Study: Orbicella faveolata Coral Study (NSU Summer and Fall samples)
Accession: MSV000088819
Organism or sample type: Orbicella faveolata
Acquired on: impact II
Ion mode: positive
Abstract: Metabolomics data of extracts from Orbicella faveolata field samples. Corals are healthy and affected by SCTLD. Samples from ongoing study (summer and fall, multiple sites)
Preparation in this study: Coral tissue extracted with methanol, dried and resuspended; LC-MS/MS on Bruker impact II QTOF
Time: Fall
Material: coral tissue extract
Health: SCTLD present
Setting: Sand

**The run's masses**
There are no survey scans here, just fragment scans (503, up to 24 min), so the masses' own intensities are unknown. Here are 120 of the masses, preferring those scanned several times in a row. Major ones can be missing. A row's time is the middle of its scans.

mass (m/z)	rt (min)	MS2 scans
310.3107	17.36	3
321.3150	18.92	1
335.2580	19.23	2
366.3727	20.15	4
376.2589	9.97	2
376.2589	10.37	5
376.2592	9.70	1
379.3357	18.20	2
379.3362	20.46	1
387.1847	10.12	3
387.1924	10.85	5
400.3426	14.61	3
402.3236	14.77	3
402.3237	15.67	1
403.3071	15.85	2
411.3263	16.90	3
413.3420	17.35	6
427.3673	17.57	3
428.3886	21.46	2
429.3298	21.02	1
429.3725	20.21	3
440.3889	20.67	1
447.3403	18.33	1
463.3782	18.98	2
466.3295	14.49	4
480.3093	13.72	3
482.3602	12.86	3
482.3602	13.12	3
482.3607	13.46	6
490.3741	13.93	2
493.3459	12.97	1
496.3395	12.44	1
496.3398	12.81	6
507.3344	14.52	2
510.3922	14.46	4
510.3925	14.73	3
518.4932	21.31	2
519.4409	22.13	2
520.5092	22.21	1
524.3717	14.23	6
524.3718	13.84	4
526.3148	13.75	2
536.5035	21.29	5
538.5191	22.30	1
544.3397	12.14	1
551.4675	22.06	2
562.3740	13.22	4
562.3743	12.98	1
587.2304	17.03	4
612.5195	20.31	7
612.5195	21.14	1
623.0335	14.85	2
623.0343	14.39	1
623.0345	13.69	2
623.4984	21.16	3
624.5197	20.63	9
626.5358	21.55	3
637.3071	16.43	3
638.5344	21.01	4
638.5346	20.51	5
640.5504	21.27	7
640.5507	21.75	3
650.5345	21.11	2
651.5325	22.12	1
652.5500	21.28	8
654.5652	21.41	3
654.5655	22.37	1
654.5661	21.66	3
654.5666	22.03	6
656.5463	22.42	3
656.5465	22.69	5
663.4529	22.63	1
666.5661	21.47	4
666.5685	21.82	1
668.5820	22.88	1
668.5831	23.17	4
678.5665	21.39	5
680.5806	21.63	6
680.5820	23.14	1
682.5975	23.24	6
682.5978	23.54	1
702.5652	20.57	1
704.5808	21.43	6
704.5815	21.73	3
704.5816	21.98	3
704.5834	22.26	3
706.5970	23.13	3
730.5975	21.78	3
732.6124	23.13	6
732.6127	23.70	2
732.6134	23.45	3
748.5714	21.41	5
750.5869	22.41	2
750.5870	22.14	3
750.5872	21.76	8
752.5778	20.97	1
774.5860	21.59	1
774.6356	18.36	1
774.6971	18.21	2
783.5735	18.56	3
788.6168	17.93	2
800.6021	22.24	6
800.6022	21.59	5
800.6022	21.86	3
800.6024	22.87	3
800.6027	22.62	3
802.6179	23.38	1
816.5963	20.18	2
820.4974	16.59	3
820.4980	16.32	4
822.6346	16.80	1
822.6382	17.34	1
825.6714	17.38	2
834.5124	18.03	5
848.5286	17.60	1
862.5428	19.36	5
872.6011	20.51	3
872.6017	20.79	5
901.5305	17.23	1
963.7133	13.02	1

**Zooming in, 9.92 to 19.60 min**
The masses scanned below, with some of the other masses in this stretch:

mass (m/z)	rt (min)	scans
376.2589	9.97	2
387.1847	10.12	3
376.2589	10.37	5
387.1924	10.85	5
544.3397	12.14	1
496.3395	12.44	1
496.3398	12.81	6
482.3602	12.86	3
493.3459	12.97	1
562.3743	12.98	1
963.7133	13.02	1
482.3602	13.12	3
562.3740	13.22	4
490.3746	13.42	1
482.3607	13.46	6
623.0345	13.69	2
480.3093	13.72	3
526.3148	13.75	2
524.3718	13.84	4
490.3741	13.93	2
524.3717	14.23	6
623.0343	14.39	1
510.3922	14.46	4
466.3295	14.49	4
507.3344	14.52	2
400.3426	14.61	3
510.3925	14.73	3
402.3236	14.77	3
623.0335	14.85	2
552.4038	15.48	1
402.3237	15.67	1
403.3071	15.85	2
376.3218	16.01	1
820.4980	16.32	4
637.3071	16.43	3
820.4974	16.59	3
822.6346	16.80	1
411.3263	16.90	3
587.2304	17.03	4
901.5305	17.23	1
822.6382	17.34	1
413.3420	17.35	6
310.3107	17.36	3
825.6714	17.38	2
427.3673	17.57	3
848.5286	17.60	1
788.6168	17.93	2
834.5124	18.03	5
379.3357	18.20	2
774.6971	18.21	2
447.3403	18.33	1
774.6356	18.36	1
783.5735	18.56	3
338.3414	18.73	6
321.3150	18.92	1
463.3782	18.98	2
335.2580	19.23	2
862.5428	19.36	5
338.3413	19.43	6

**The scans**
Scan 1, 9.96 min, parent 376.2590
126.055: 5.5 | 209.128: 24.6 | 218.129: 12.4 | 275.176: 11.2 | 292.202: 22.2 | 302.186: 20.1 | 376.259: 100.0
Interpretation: [M+H]+ of C21H33N3O3; best candidate, uncertain: CC(C)(C)C(=O)Nc1cc(NC(=O)C(C)(C)C)cc(NC(=O)C(C)(C)C)c1.
Annotated peaks: 126.055: C6H8NO2+ | 209.128: C11H17N2O2+ | 218.129: C12H16N3O+ | 275.176: C16H23N2O2+ | 292.202: C16H26N3O2+ loss of C5H8O | 302.186: C17H24N3O2+ loss of C4H10O | 376.259: C21H34N3O3+ (precursor)
Structure candidates for C21H33N3O3 [M+H]+, most likely first: CC(C)(C)C(=O)Nc1cc(NC(=O)C(C)(C)C)cc(NC(=O)C(C)(C)C)c1: 68% | other: 32%

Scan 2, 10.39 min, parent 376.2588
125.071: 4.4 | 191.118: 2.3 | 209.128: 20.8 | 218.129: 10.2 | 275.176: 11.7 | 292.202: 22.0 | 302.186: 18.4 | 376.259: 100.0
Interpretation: [M+H]+ of C21H33N3O3; best candidate, uncertain: CC(C)(C)C(=O)Nc1cc(NC(=O)C(C)(C)C)cc(NC(=O)C(C)(C)C)c1. Class: Benzene and substituted derivatives.
Annotated peaks: 125.071: C6H9N2O+ | 191.118: C11H15N2O+ | 209.128: C11H17N2O2+ | 218.129: C12H16N3O+ | 275.176: C16H23N2O2+ | 292.202: C16H26N3O2+ loss of C5H8O | 302.186: C17H24N3O2+ loss of C4H10O | 376.259: C21H34N3O3+ (precursor)
Structure candidates for C21H33N3O3 [M+H]+, most likely first: CC(C)(C)C(=O)Nc1cc(NC(=O)C(C)(C)C)cc(NC(=O)C(C)(C)C)c1: 69% | other: 31%

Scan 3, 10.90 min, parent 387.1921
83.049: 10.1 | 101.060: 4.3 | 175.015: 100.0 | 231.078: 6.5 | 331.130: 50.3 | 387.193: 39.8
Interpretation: Ion formula probably C21H27N2O5+.

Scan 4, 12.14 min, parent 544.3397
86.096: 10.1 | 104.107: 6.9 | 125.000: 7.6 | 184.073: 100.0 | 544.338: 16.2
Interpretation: Tentatively the lipid LPC 20:4 (C28H50NO7P, [M+H]+).
Annotated peaks: 86.096: C5H12N+ | 104.107: C5H14NO+ | 125.000: C2H6O4P+ | 184.073: C5H15NO4P+ | 544.338: C28H51NO7P+ (precursor)

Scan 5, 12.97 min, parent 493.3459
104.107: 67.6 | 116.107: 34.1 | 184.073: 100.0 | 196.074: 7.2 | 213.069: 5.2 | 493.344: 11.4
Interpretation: Small ions: 116.107 C6H14NO+, 104.107 C5H14NO+. Possible markers: 104.107 (choline). Formula: undetermined. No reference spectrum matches.

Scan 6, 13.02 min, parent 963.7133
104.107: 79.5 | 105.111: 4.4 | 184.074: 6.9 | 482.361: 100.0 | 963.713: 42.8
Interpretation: Ion formula probably C48H105N2O12P2+. Class: Glycerophospholipids.
Annotated peaks: 104.107: C5H14NO+ | 184.074: C5H15NO4P+ | 963.713: C48H105N2O12P2+ (precursor)

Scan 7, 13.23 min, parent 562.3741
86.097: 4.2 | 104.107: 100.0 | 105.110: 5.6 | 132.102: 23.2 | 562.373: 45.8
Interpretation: [M+H]+ of C32H51NO7; a weak lead is LDGCC 22:6, CCC=CCC=CCC=CCC=CCC=CCC=CCCC(=O)OCC(O)COC(OCC[N+](C)(C)C)C(=O)[O-] or something close to it.
Annotated peaks: 86.097: C5H12N+ | 104.107: C5H14NO+ | 132.102: C6H14NO2+ | 562.373: C32H52NO7+ (precursor)

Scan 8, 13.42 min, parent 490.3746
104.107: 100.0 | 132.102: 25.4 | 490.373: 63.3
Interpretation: [M+H]+ of C26H51NO7; probably LDGCC 16:0, CCCCCCCCCCCCCCCC(=O)OCC(O)COC(OCC[N+](C)(C)C)C(=O)[O-] or a near isomer.
Annotated peaks: 104.107: C5H14NO+ | 132.102: C6H14NO2+ | 490.373: C26H52NO7+ (precursor)

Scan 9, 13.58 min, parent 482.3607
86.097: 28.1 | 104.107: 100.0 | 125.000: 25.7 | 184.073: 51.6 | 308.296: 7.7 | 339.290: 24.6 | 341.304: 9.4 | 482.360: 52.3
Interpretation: Probably LPC O-16:0, C24H52NO6P, as [M+H]+.
Annotated peaks: 86.097: C5H12N+ | 104.107: C5H14NO+ | 125.000: C2H6O4P+ | 184.073: C5H15NO4P+ | 339.290: C21H39O3+ | 341.304: C21H41O3+ | 482.360: C24H53NO6P+ (precursor)

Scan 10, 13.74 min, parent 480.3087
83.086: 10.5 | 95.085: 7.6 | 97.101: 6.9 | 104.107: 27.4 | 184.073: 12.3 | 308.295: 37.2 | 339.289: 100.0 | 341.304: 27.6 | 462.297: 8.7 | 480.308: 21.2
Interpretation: Composition C23H47NO7P+; not identified further. Class: Glycerophospholipids.
Annotated peaks: 83.086: C6H11+ | 95.085: C7H11+ | 97.101: C7H13+ | 104.107: C5H14NO+ | 184.073: C5H15NO4P+ | 308.295: C20H38NO+ | 339.289: C21H39O3+ | 341.304: C21H41O3+ | 462.297: C23H45NO6P+ loss of H2O | 480.308: C23H47NO7P+ (precursor)

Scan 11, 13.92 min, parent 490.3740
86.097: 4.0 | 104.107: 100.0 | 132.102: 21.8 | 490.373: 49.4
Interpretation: [M+H]+ of C26H51NO7; probably LDGCC 16:0, CCCCCCCCCCCCCCCC(=O)OCC(O)COC(OCC[N+](C)(C)C)C(=O)[O-] or a near isomer.
Annotated peaks: 86.097: C5H12N+ | 104.107: C5H14NO+ | 132.102: C6H14NO2+ | 490.373: C26H52NO7+ (precursor)

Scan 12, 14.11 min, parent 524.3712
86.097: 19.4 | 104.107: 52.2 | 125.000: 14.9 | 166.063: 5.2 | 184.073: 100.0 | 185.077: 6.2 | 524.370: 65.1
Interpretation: Lipid: LPC 18:0 (C26H54NO7P, [M+H]+).
Annotated peaks: 86.097: C5H12N+ | 104.107: C5H14NO+ | 125.000: C2H6O4P+ | 166.063: C5H13NO3P+ | 184.073: C5H15NO4P+ | 524.370: C26H55NO7P+ (precursor)

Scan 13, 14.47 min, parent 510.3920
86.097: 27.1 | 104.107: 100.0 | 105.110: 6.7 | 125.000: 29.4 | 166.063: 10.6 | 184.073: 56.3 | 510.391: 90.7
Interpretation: C26H56NO6P, seen as [M+H]+: LPC O-18:0. Branching and the place of the chain on the backbone are not determined. Class: ether lysophosphatidylcholine.
Annotated peaks: 86.097: C5H12N+ | 104.107: C5H14NO+ | 125.000: C2H6O4P+ | 166.063: C5H13NO3P+ | 184.073: C5H15NO4P+ | 510.391: C26H57NO6P+ (precursor)

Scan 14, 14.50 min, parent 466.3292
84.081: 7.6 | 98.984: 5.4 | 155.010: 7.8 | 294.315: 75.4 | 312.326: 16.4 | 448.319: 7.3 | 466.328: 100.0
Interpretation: C23H49NO6P+; most likely C23H48NO6P as [M+H]+. No structure assigned. Class: Glycerophospholipids.
Annotated peaks: 84.081: C5H10N+ | 98.984: H4O4P+ | 155.010: C3H8O5P+ | 294.315: C20H40N+ | 312.326: C20H42NO+ | 448.319: C23H47NO5P+ loss of H2O | 466.328: C23H49NO6P+ (precursor)

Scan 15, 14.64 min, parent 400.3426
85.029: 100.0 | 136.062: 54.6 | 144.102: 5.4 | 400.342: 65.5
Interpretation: [M+H]+ of CAR 16:0, C23H45NO4 (rule-based lipid annotation).
Annotated peaks: 85.029: C4H5O2+ | 144.102: C7H14NO2+ | 400.342: C23H46NO4+ (precursor)

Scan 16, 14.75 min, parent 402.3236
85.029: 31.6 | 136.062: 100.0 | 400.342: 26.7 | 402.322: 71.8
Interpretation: C23H40N5O+; most likely C23H39N5O as [M+H]+. No structure assigned.
Annotated peaks: 136.062: C5H6N5+ | 402.322: C23H40N5O+ (precursor)
Structure candidates for C23H39N5O [M+H]+, most likely first: CCCCCCCCCCCCCCCCCC(=O)Nc1ncnc2nc[nH]c12 (in silico): 20% | other: 80%

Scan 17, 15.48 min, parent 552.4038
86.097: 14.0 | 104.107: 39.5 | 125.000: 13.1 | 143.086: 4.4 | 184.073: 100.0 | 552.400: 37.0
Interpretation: Lipid: LPC 20:0 (C28H58NO7P, [M+H]+).
Annotated peaks: 86.097: C5H12N+ | 104.107: C5H14NO+ | 125.000: C2H6O4P+ | 143.086: C11H11+ | 184.073: C5H15NO4P+ | 552.400: C28H59NO7P+ (precursor)

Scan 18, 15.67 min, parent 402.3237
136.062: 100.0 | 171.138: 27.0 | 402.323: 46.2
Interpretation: C23H40N5O+; most likely C23H39N5O as [M+H]+. No structure assigned. This scan alone may not settle the call.
Annotated peaks: 136.062: C5H6N5+ | 402.323: C23H40N5O+ (precursor)
Structure candidates for C23H39N5O [M+H]+, most likely first: CCCCCCCCCCCCCCCCCC(=O)Nc1ncnc2nc[nH]c12 (in silico): 17% | other: 83%

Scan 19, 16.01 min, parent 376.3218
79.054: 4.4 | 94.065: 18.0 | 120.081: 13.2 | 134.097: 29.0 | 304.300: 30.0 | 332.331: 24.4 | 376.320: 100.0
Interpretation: Composition C24H42NO2+; not identified further.
Annotated peaks: 79.054: C6H7+ | 94.065: C6H8N+ | 120.081: C8H10N+ | 134.097: C9H12N+ | 304.300: C21H38N+ loss of C3H4O2 | 332.331: C23H42N+ loss of CO2 | 376.320: C24H42NO2+ (precursor)
Structure candidates for C24H41NO2 [M+H]+, most likely first: ethyl 4-(pentadecylamino)benzoate, CCCCCCCCCCCCCCCNc1ccc(C(=O)OCC)cc1: 21% | 4-(heptadecylamino)benzoic acid, CCCCCCCCCCCCCCCCCNc1ccc(C(=O)O)cc1: 7% | CCCCCCCCCCCCCCCNC(Cc1ccccc1)C(=O)O: 3% | other: 69%

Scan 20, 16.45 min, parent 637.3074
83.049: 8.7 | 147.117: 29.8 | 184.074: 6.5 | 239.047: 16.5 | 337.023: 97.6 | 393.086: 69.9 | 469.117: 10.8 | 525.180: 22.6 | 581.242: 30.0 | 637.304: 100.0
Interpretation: [M+H]+ of C33H50O8P2; best candidate, uncertain: CC(C)(C)c1ccc(OP2(=O)OCC3(CO2)COP(=O)(Oc2ccc(C(C)(C)C)cc2C(C)(C)C)OC3)c(C(C)(C)C)c1.
Annotated peaks: 83.049: C5H7O+ | 147.117: C11H15+ | 239.047: C11H12O4P+ | 337.023: C11H15O8P2+ | 393.086: C15H23O8P2+ | 469.117: C21H27O8P2+ | 525.180: C25H35O8P2+ | 581.242: C29H43O8P2+ loss of C4H8 | 637.304: C33H51O8P2+ (precursor)
Structure candidates for C33H50O8P2 [M+H]+, most likely first: CC(C)(C)c1ccc(OP2(=O)OCC3(CO2)COP(=O)(Oc2ccc(C(C)(C)C)cc2C(C)(C)C)OC3)c(C(C)(C)C)c1: 63% | other: 37%

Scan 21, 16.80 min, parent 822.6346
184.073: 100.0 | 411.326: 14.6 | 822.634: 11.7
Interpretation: [M+H]+ of PC O-40:5, C48H88NO7P (rule-based lipid annotation).
Annotated peaks: 184.073: C5H15NO4P+ | 411.326: C28H43O2+ | 822.634: C48H89NO7P+ (precursor)

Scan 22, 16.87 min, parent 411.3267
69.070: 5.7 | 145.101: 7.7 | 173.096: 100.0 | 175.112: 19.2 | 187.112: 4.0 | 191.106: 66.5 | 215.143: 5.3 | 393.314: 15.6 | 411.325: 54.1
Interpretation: Composition C28H43O2+; not identified further. Class: Steroids and steroid derivatives.
Annotated peaks: 69.070: C5H9+ | 145.101: C11H13+ | 173.096: C12H13O+ | 175.112: C12H15O+ | 187.112: C13H15O+ | 191.106: C12H15O2+ | 215.143: C15H19O+ | 393.314: C28H41O+ loss of H2O | 411.325: C28H43O2+ (precursor)

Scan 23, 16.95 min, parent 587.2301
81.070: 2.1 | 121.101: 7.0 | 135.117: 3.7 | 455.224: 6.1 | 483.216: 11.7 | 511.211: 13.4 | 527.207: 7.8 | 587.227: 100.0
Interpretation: Ion formula probably C35H31N4O5+. This scan alone may not settle the call.
Annotated peaks: 81.070: C6H9+ | 121.101: C9H13+ | 135.117: C10H15+ | 511.211: C33H27N4O2+ loss of C2H4O3 | 527.207: C33H27N4O3+ loss of C2H4O2 | 587.227: C35H31N4O5+ (precursor)
Structure candidates for C35H30N4O5 [M+H]+, most likely first: C=CC1=C(C)c2cc3[nH]c(c(C=CC(=O)O)c3C)c3c4nc(cc5[nH]c(cc1n2)c(C)c5C=C)C(C)=C4C(=O)C3C(=O)OC: 20% | other: 80%

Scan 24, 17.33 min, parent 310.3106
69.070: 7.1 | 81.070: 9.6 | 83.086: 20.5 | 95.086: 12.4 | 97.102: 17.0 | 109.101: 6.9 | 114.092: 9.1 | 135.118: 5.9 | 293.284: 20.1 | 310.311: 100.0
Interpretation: Tentatively the lipid FA 20:1 amide (C20H39NO, [M+H]+).
Annotated peaks: 69.070: C5H9+ | 81.070: C6H9+ | 83.086: C6H11+ | 95.086: C7H11+ | 97.102: C7H13+ | 109.101: C8H13+ | 114.092: C6H12NO+ | 293.284: C20H37O+ loss of NH3 | 310.311: C20H40NO+ (precursor)

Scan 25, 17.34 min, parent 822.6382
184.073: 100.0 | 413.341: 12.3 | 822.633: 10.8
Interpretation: Lipid: PC O-40:5 (C48H88NO7P, [M+H]+).
Annotated peaks: 184.073: C5H15NO4P+ | 413.341: C28H45O2+ | 822.633: C48H89NO7P+ (precursor)

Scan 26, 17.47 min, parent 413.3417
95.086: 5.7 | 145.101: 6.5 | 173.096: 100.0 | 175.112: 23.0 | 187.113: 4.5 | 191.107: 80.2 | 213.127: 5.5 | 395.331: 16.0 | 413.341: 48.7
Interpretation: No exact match. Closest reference: Ergosterol peroxide, CC(C)C(C)C=CC(C)C1CCC2C1(C)CCC1C23C=CC2(CC(O)CCC12C)OO3 ([M+H-H2O]+ 411.3258), shifted by +2.0157 (+H2). That gives C28H45O2+. Likely change: two more hydrogens (a reduced form). The formula is firmer than the structure.
Annotated peaks: 95.086: C7H11+ | 145.101: C11H13+ | 173.096: C12H13O+ | 175.112: C12H15O+ | 187.113: C13H15O+ | 191.107: C12H15O2+ | 213.127: C15H17O+ | 395.331: C28H43O+ loss of H2O | 413.341: C28H45O2+ (precursor)

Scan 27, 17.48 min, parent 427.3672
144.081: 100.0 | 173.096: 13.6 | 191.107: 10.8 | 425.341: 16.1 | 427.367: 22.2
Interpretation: [M+H]+ of C28H46N2O; probably Tryptamide 426.4, CCCCCCCCCCCCCCCCCC(=O)NCCc1c[nH]c2ccccc12 or a near isomer. Class: Indoles and derivatives.
Annotated peaks: 144.081: C10H10N+ | 173.096: C12H13O+ | 427.367: C28H47N2O+ (precursor)
Structure candidates for C28H46N2O [M+H]+, most likely first: Tryptamide 426.4, CCCCCCCCCCCCCCCCCC(=O)NCCc1c[nH]c2ccccc12: 47% | CCCCCCCCC=CCCCCCCCCNCCc1c[nH]c2ccc(O)cc12: 10% | other: 43%

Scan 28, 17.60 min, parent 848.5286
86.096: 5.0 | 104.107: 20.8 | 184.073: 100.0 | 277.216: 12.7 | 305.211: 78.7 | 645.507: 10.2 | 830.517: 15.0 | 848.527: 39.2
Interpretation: Mass differences fit H2O to 830.517. Small ions: 104.107 C5H14NO+, 86.096 C5H12N+. Possible markers: 104.107 (choline). Formula: undetermined. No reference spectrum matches.

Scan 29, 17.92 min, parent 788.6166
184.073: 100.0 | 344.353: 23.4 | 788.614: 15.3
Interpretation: C44H87NO8P+; most likely C44H86NO8P as [M+H]+. No structure assigned. Class: Glycerophospholipids.
Annotated peaks: 184.073: C5H15NO4P+ | 344.353: C21H46NO2+ | 788.614: C44H87NO8P+ (precursor)

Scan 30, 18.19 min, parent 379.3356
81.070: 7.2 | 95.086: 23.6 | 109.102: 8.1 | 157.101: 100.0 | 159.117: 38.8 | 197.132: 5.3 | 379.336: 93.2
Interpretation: Ion formula probably C28H43+.
Annotated peaks: 81.070: C6H9+ | 95.086: C7H11+ | 109.102: C8H13+ | 157.101: C12H13+ | 159.117: C12H15+ | 197.132: C15H17+ | 379.336: C28H43+ (precursor)
Structure candidates, most likely first: Cc1c2c(cc3c1CCC1(C)C3CCC1C(C)CCC(C)C(C)C)CC(O)CC2 as [M+H-H2O]+: 7% | Cc1c2c(cc3c1CCC1(C)C3CCC1C(C)CCC(C)C(C)C)CCC=C2 as [M+H]+: 6% | other: 87%

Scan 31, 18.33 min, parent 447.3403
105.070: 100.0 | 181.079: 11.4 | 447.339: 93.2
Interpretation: Ion formula probably C27H47N2OS+.
Annotated peaks: 105.070: C8H9+ | 181.079: C9H13N2S+ | 447.339: C27H47N2OS+ (precursor)

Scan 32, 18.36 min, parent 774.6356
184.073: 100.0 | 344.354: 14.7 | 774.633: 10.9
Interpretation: Lipid: PC O-36:1 (C44H88NO7P, [M+H]+).
Annotated peaks: 184.073: C5H15NO4P+ | 344.354: C21H46NO2+ | 774.633: C44H89NO7P+ (precursor)

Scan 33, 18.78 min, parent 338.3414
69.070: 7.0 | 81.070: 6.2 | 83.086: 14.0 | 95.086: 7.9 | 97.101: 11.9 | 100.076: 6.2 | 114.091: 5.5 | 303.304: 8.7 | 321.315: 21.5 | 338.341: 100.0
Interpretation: C22H44NO+; most likely C22H43NO as [M+H]+. No structure assigned.
Annotated peaks: 69.070: C5H9+ | 81.070: C6H9+ | 83.086: C6H11+ | 95.086: C7H11+ | 97.101: C7H13+ | 100.076: C5H10NO+ | 114.091: C6H12NO+ | 303.304: C22H39+ loss of H2O + NH3 | 321.315: C22H41O+ loss of NH3 | 338.341: C22H44NO+ (precursor)

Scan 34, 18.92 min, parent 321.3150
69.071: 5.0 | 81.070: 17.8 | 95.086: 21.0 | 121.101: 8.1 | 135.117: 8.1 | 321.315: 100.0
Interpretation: Composition C22H41O+; not identified further.
Annotated peaks: 69.071: C5H9+ | 81.070: C6H9+ | 95.086: C7H11+ | 121.101: C9H13+ | 135.117: C10H15+ | 321.315: C22H41O+ (precursor)

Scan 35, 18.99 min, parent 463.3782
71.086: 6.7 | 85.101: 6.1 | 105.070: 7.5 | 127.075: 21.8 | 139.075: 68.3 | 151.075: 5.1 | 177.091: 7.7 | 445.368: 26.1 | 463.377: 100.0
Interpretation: Ion formula probably C29H51O4+.
Annotated peaks: 71.086: C5H11+ | 85.101: C6H13+ | 105.070: C8H9+ | 127.075: C7H11O2+ | 139.075: C8H11O2+ | 151.075: C9H11O2+ | 177.091: C11H13O2+ | 445.368: C29H49O3+ loss of H2O | 463.377: C29H51O4+ (precursor)
Structure candidates for C29H50O4 [M+H]+, most likely first: Alpha-Tocospiro A, CC(=O)C1(O)C(C)=C(C)C(=O)C12CCC(C)(CCCC(C)CCCC(C)CCCC(C)C)O2: 24% | CC(=O)C12OC(C)(CCCC(C)CCCC(C)CCCC(C)C)CCC1(O)C(=O)C(C)=C2C: 7% | CC1=C(C)C(=O)C2(C)OC(C)(CCCC(C)CCCC(C)CCCC(C)C)CCC2(O)C1=O: 5% | CC1=C(C)C(=O)C2(CCC(C)(O)CCCC(C)CCCC(C)CCCC(C)C)OC2(C)C1=O: 5% | CC1=C(C)C(=O)C2(CCC(C)(CCCC(C)CCCC(C)CCCC(C)C)O2)C(C)(O)C1=O: 5% | other: 54%

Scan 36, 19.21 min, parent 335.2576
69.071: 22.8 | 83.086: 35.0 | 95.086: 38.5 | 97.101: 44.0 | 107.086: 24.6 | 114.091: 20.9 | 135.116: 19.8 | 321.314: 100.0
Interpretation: Ion formula probably C21H35O3+. This scan alone may not settle the call.
Annotated peaks: 69.071: C5H9+ | 83.086: C6H11+ | 95.086: C7H11+ | 97.101: C7H13+ | 107.086: C8H11+ | 135.116: C10H15+
Structure candidates for C21H34O3 [M+H]+, most likely first: CC1CCC(C)(COC(=O)C2C(=O)C3(C)CCC2C3(C)C)C1(C)C: 9% | 3-[(Z)-hexadec-7-enyl]-4-methylfuran-2,5-dione, CCCCCCCCC=CCCCCCCC1=C(C)C(=O)OC1=O: 7% | 3-[(Z)-hexadec-4-enyl]-4-methylfuran-2,5-dione, CCCCCCCCCCCC=CCCCC1=C(C)C(=O)OC1=O: 5% | other: 79%

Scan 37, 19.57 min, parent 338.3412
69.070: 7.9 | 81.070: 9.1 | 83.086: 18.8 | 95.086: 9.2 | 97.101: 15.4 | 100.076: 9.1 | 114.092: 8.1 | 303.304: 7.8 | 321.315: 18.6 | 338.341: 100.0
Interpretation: Level 3: C22H43NO | [M+H]+ | FA 22:1 amide or isomer.
Annotated peaks: 69.070: C5H9+ | 81.070: C6H9+ | 83.086: C6H11+ | 95.086: C7H11+ | 97.101: C7H13+ | 100.076: C5H10NO+ | 114.092: C6H12NO+ | 303.304: C22H39+ loss of H2O + NH3 | 321.315: C22H41O+ loss of NH3 | 338.341: C22H44NO+ (precursor)

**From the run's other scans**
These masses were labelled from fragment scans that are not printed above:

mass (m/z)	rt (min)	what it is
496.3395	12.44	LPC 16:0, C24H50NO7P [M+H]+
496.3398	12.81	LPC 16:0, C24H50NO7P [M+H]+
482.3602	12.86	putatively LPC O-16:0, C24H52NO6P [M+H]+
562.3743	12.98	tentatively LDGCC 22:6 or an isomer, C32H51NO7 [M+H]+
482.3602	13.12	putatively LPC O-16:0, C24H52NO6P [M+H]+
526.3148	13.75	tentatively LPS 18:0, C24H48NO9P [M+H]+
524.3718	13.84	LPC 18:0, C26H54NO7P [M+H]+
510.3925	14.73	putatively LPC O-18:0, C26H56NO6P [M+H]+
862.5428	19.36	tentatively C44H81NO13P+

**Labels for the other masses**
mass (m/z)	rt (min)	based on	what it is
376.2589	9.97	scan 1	tentatively CC(C)(C)C(=O)Nc1cc(NC(=O)C(C)(C)C)cc(NC(=O)C(C)(C)C)c1, C21H33N3O3 [M+H]+, usually a lab contaminant
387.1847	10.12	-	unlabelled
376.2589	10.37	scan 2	tentatively CC(C)(C)C(=O)Nc1cc(NC(=O)C(C)(C)C)cc(NC(=O)C(C)(C)C)c1, C21H33N3O3 [M+H]+, usually a lab contaminant
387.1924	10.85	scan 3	tentatively C21H27N2O5+
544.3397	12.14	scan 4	tentatively LPC 20:4, C28H50NO7P [M+H]+
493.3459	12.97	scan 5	unlabelled
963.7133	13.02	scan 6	tentatively C48H105N2O12P2+
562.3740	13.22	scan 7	tentatively LDGCC 22:6 or an isomer, C32H51NO7 [M+H]+
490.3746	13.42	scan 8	likely LDGCC 16:0 or an isomer, C26H51NO7 [M+H]+
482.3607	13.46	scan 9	likely LPC O-16:0, C24H52NO6P [M+H]+
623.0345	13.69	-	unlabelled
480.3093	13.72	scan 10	C23H47NO7P+
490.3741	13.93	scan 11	likely LDGCC 16:0 or an isomer, C26H51NO7 [M+H]+
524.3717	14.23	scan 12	LPC 18:0, C26H54NO7P [M+H]+
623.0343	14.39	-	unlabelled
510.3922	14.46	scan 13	putatively LPC O-18:0, C26H56NO6P [M+H]+
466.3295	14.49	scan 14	probably C23H48NO6P [M+H]+
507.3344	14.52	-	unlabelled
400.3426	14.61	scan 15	CAR 16:0, C23H45NO4 [M+H]+
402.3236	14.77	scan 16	probably C23H39N5O [M+H]+
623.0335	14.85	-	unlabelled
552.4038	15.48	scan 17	LPC 20:0, C28H58NO7P [M+H]+
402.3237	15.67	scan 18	probably C23H39N5O [M+H]+
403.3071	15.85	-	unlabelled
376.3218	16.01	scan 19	C24H42NO2+
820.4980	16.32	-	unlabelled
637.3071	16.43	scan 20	tentatively CC(C)(C)c1ccc(OP2(=O)OCC3(CO2)COP(=O)(Oc2ccc(C(C)(C)C)cc2C(C)(C)C)OC3)c(C(C)(C)C)c1, C33H50O8P2 [M+H]+, usually a lab contaminant
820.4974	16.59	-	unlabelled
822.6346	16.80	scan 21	PC O-40:5, C48H88NO7P [M+H]+
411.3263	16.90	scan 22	C28H43O2+
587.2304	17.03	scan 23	tentatively C35H31N4O5+
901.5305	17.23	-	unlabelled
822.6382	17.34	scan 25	PC O-40:5, C48H88NO7P [M+H]+
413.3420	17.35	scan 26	C28H45O2+
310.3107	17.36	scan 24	tentatively FA 20:1 amide, C20H39NO [M+H]+
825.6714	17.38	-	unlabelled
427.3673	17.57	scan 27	likely Tryptamide 426.4 or an isomer, C28H46N2O [M+H]+
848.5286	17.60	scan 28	unlabelled
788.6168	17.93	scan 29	probably C44H86NO8P [M+H]+
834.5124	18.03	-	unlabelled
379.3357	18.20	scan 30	tentatively C28H43+
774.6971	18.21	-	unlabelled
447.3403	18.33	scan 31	tentatively C27H47N2OS+
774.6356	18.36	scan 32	PC O-36:1, C44H88NO7P [M+H]+
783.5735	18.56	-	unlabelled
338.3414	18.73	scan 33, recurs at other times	probably C22H43NO [M+H]+ (perhaps background, or a peak's tail)
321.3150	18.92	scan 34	C22H41O+
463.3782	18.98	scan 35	tentatively C29H51O4+
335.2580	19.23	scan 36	tentatively C21H35O3+
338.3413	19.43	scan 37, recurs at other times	tentatively FA 22:1 amide or an isomer, C22H43NO [M+H]+, usually a lab contaminant (perhaps background, or a peak's tail)